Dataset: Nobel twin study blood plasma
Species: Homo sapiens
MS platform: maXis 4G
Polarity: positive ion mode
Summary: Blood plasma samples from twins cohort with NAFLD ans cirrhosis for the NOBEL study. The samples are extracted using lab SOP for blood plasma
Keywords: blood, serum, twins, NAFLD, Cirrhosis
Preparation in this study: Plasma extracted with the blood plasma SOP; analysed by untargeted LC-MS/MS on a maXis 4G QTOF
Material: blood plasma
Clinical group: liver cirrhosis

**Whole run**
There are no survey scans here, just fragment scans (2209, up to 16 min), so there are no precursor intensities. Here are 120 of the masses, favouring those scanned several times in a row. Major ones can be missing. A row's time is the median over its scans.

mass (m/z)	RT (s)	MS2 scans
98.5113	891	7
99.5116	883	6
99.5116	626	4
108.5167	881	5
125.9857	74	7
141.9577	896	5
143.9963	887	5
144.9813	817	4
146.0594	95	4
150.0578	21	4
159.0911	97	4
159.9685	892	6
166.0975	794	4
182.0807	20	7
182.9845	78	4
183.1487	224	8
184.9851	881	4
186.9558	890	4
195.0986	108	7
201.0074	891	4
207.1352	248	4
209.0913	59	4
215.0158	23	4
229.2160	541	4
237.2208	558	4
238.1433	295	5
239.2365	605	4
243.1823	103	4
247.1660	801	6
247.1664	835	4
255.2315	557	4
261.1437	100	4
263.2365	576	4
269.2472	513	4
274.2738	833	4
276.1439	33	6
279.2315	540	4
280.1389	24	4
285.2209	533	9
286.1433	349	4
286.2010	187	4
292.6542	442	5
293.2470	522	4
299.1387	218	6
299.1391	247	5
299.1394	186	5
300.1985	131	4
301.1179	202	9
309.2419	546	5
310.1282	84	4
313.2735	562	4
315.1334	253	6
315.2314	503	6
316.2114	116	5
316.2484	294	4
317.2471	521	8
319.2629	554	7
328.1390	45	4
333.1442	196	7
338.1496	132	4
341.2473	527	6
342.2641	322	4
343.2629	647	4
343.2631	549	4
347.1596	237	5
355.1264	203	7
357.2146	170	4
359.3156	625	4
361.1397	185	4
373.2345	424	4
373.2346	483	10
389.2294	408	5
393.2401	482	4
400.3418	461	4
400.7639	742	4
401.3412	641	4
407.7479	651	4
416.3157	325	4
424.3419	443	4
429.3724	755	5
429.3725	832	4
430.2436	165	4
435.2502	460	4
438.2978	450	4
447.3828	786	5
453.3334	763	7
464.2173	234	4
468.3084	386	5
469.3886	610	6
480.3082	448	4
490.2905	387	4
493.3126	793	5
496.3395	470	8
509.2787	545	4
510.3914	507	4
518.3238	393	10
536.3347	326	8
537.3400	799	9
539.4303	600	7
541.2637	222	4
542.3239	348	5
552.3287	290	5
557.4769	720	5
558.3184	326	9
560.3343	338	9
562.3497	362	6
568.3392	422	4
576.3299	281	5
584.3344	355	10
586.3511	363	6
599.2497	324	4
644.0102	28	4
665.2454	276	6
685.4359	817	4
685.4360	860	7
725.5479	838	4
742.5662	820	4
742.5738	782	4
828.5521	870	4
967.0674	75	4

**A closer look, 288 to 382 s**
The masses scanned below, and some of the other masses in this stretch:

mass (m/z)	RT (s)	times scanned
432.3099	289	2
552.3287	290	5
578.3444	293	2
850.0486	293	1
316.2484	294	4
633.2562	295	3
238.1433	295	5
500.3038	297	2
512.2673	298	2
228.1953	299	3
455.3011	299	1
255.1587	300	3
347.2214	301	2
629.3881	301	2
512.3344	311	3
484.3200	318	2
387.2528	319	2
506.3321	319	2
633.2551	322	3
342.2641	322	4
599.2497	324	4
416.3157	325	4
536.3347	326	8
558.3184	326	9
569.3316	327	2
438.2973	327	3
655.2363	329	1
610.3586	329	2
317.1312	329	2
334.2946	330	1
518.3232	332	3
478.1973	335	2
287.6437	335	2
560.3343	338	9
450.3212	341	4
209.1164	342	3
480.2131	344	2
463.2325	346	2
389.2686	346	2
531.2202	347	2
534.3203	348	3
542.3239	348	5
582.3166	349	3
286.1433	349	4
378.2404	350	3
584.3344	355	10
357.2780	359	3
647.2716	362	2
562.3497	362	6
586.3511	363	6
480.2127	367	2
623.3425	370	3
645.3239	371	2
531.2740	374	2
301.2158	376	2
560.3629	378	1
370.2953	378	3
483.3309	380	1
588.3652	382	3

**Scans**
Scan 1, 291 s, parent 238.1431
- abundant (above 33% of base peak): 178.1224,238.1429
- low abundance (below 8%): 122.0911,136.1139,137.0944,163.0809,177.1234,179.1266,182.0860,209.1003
Ion C13H20NO3+, likely [M+H]+ of C13H19NO3; structure open. This scan alone may not settle the call. (p = 0.79).
Peak assignments:
- 178.1224 C11H16NO+ (loss of C2H4O2)
- 238.1429 C13H20NO3+ precursor

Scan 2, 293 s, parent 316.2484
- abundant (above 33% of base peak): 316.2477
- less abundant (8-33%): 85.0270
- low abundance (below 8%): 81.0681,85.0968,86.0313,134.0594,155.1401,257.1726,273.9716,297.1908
Ion formula C17H34NO4+; adduct and structure open. This scan alone may not settle the call.

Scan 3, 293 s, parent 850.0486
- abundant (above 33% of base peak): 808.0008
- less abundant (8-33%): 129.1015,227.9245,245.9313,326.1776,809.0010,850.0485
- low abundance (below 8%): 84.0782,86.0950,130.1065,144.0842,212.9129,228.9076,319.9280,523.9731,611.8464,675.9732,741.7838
Losses from the precursor: C3H6 to 808.0008. No formula scored well. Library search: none.

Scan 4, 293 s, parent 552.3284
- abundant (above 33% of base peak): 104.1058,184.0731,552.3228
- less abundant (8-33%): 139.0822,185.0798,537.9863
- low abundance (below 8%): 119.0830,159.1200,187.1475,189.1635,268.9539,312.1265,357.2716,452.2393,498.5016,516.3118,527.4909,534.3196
Low-mass fragments fit 104.1058 C5H14NO+. Commonly read as 104.1058 (choline), though other structures fit. No formula scored well. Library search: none.

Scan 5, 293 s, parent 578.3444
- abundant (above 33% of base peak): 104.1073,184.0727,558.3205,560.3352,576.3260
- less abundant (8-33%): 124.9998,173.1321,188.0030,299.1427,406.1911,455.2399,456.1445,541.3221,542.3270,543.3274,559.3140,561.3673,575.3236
Tentative composition C28H53NO9P+.

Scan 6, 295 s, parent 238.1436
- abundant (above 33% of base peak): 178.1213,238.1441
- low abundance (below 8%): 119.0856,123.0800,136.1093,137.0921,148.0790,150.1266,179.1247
Ion C13H20NO3+, likely [M+H]+ of C13H19NO3; structure open. This scan alone may not settle the call. (p = 0.83).
Peak assignments:
- 150.1266 C10H16N+ (loss of C3H4O3)
- 178.1213 C11H16NO+ (loss of C2H4O2)
- 238.1441 C13H20NO3+ precursor

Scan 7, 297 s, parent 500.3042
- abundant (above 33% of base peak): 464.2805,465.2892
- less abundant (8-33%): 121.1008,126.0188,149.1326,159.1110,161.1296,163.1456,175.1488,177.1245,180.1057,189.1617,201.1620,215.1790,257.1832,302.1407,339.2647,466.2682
Ion formula C26H46NO6S+; adduct and structure open. (p = 1.00). Class: Steroids and steroid derivatives.
Candidates for C26H45NO6S [M+H]+, with the chance of each:
- 0.26 Taurodeoxycholic acid, CC(CCC(=O)NCCS(=O)(=O)O)C1CCC2C3CCC4CC(O)CCC4(C)C3CC(O)C12C
- 0.08 CC(CCC(=O)NCCS(=O)(=O)O)C1CCC2C1C(C)CC1C2C(O)CC2CC(O)CCC21C
- 0.04 CC(CCC(=O)NCCS(=O)(=O)O)C1CCC2C3C(O)CC4C(O)CCCC4(C)C3CCC12C
- 0.62 none of these
Peak assignments:
- 121.1008 C9H13+
- 126.0188 C5H4NO3+
- 149.1326 C11H17+
- 201.1620 C15H21+
- 215.1790 C16H23+
- 302.1407 C14H24NO4S+ (loss of C12H22O2)
- 464.2805 C26H42NO4S+ (loss of 2 H2O)
- 465.2892 C26H43NO4S+•

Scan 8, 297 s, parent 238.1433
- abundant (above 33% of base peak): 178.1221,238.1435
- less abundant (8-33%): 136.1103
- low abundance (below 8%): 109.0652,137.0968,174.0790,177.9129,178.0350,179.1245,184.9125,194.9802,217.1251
Ion C13H20NO3+, likely [M+H]+ of C13H19NO3; structure open. This scan alone may not settle the call. (p = 0.79).
Peak assignments:
- 178.1221 C11H16NO+ (loss of C2H4O2)
- 238.1435 C13H20NO3+ precursor

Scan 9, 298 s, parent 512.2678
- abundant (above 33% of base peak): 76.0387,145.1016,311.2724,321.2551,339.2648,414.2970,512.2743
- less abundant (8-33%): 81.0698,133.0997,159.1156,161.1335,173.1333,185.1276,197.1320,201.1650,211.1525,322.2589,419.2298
Low-mass fragments fit 159.1156 C12H15+, 81.0698 C6H9+, 76.0387 C2H6NO2+. No formula scored well. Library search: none.

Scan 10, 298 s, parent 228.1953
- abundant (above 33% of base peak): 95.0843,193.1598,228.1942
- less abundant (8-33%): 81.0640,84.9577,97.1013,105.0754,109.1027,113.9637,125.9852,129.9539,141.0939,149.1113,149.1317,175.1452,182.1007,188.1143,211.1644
Ion formula C13H26NO2+; adduct and structure open. Some main peaks are unassigned, so the spectrum may be mixed.

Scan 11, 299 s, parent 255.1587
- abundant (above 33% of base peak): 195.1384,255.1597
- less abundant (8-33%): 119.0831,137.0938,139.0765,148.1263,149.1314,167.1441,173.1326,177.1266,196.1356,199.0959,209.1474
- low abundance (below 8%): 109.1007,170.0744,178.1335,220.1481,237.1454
Losses from the precursor: C4H8 to 199.0959. Low-mass fragments fit 149.1314 C11H17+, 109.1007 C8H13+. No formula scored well. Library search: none.

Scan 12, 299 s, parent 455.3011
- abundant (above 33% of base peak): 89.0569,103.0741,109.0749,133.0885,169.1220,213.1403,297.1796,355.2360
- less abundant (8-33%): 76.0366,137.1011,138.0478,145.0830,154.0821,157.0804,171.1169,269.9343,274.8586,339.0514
Low-mass fragments fit 171.1169 C13H15+, 169.1220 C10H17O2+, 109.0749 C6H9N2+. No formula scored well. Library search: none.

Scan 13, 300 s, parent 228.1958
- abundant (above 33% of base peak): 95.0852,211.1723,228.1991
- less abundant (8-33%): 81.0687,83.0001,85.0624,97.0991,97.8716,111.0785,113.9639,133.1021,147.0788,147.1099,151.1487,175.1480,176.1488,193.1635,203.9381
Low-mass fragments fit 95.0852 C7H11+. No formula scored well. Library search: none.

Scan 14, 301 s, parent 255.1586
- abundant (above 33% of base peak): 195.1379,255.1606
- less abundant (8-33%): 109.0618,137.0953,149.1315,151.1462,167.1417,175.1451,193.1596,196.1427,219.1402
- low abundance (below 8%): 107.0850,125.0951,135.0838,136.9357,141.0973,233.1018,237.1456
Losses from the precursor: C2H4O2 to 195.1379. Formula candidates: C14H23O4+ 0.78. The first would be C14H22O4 as [M+H]+. Assuming C14H23O4+: assigned product ions: 195.1379 C12H19O2+, 167.1417 C11H19O+, 149.1315 C11H17+, 137.0953 C9H13O+, 125.0951 C8H13O+, 107.0850 C8H11+. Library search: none.

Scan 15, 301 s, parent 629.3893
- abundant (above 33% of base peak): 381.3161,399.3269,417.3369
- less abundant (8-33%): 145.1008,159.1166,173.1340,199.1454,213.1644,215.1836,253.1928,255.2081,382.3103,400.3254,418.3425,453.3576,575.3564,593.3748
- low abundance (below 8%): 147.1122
Tentative composition C33H57O11+. This scan alone may not settle the call.

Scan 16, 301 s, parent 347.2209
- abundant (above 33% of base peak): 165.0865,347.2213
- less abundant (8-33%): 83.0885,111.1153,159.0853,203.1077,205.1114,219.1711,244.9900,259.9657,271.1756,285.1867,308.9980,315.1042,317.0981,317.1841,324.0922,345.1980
Ion formula C21H31O4+; adduct and structure open. This scan alone may not settle the call. Some main peaks are unassigned, so the spectrum may be mixed.

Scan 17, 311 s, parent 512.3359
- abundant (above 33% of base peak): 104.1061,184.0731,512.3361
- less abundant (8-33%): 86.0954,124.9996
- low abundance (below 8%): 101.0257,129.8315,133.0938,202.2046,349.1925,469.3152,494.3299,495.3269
Low-mass fragments fit 104.1061 C5H14NO+, 86.0954 C5H12N+. Commonly read as 104.1061 (choline), though other structures fit. No formula scored well. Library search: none.

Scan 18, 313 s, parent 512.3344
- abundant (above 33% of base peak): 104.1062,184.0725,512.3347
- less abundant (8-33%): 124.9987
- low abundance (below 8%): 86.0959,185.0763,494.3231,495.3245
Tentatively the lipid LPC 16:0;O (C24H50NO8P, [M+H]+). (p = 0.97).
Peak assignments:
- 104.1062 C5H14NO+
- 124.9987 C2H6O4P+
- 184.0725 C5H15NO4P+
- 494.3231 C24H49NO7P+ (loss of H2O)
- 512.3347 C24H51NO8P+ precursor

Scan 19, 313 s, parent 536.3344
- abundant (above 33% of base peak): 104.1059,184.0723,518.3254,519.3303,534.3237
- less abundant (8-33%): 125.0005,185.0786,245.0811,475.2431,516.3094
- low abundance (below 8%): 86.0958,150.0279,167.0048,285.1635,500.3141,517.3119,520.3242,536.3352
Ion formula C26H51NO8P+; adduct and structure open. This scan alone may not settle the call.

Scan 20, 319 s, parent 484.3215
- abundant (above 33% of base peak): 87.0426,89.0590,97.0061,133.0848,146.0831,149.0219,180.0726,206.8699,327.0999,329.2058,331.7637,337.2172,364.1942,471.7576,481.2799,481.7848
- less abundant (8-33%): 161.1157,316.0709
Low-mass fragments fit 89.0590 C4H9O2+. Commonly read as 89.0590 (polyethylene glycol unit), though other structures fit. No formula scored well. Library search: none.

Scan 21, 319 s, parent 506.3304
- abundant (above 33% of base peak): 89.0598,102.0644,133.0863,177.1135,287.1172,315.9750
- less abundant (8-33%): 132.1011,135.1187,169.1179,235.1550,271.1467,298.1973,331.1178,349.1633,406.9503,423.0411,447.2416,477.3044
Low-mass fragments fit 89.0598 C4H9O2+. Commonly read as 89.0598 (polyethylene glycol unit), though other structures fit. No formula scored well. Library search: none.

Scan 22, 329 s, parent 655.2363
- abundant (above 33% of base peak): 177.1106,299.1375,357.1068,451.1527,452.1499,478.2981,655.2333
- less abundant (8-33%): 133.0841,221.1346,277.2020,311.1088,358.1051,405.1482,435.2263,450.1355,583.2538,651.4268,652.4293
No formula scored well. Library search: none.

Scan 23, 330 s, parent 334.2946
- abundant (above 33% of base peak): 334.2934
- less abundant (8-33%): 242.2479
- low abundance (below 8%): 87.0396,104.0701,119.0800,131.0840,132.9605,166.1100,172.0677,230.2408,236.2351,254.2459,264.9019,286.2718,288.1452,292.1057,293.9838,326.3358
Tentative composition C18H40NO4+.

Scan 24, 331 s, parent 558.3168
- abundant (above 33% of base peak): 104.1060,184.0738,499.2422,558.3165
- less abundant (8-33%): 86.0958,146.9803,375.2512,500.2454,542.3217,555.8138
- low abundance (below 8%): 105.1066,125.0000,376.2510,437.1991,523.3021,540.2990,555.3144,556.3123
[M+Na]+ of PC 18:1, C26H50NO8P. (p = 0.92).
Peak assignments:
- 86.0958 C5H12N+
- 104.1060 C5H14NO+
- 146.9803 C2H5NaO4P+
- 375.2512 C23H35O4+
- 499.2422 C23H41NaO8P+ (loss of C3H9N)

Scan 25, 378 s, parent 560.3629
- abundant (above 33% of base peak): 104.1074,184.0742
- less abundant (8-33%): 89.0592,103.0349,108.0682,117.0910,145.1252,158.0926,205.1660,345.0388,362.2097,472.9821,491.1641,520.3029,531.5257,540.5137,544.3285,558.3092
Low-mass fragments fit 117.0910 C6H13O2+, 89.0592 C4H9O2+. Commonly read as 89.0592 (polyethylene glycol unit), though other structures fit. No formula scored well. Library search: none.

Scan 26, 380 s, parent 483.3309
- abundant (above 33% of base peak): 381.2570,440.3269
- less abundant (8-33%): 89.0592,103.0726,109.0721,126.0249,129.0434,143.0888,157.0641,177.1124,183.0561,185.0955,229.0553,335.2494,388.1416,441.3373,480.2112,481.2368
Low-mass fragments fit 129.0434 C8H5N2+, 89.0592 C4H9O2+. Commonly read as 89.0592 (polyethylene glycol unit), though other structures fit. No formula scored well. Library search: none.

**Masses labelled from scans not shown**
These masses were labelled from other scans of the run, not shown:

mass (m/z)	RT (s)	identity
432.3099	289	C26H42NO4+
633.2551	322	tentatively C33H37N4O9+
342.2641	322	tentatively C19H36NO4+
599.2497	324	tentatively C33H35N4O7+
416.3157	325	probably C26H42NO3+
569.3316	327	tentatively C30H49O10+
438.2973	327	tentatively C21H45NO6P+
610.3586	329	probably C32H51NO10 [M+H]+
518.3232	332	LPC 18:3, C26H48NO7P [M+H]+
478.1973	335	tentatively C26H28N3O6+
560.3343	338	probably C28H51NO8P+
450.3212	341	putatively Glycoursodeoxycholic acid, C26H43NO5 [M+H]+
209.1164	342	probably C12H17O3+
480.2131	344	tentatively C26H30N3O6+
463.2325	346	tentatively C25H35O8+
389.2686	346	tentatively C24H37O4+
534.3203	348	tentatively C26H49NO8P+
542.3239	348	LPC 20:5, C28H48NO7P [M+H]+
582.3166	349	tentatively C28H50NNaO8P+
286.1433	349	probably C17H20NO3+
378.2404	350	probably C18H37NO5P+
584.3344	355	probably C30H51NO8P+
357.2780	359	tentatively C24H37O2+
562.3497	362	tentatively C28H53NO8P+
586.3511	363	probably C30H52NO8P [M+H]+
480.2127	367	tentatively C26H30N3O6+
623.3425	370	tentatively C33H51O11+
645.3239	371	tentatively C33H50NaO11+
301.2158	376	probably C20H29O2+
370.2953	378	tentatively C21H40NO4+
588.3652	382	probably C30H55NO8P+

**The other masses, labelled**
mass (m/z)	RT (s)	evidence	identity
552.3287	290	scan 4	unlabelled
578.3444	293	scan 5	tentatively C28H53NO9P+
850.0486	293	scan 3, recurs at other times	unlabelled (perhaps background, or a peak's tail)
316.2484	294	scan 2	probably C17H34NO4+
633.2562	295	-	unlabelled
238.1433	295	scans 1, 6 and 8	probably C13H19NO3 [M+H]+
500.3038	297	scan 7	C26H46NO6S+
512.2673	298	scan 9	unlabelled
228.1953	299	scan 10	probably C13H26NO2+ (the spectrum may be mixed)
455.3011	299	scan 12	unlabelled
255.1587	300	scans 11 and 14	unlabelled
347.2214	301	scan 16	probably C21H31O4+ (the spectrum may be mixed)
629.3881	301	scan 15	tentatively C33H57O11+
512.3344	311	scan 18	tentatively LPC 16:0;O, C24H50NO8P [M+H]+
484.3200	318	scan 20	unlabelled
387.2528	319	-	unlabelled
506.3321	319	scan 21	unlabelled
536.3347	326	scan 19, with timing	probably [M+H]+ of the molecule that gives 558.3184 (PC 18:1)
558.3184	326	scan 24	PC 18:1, C26H50NO8P [M+Na]+
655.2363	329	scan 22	unlabelled
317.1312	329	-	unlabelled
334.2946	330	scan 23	tentatively C18H40NO4+
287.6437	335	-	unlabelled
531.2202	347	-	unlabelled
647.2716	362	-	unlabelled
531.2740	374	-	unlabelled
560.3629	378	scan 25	unlabelled
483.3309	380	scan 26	unlabelled

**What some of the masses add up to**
- At 326 s, 2 masses probably come from one molecule, PC 18:1 (C26H50NO8P): 558.3184 [M+Na]+ and 536.3347 [M+H]+.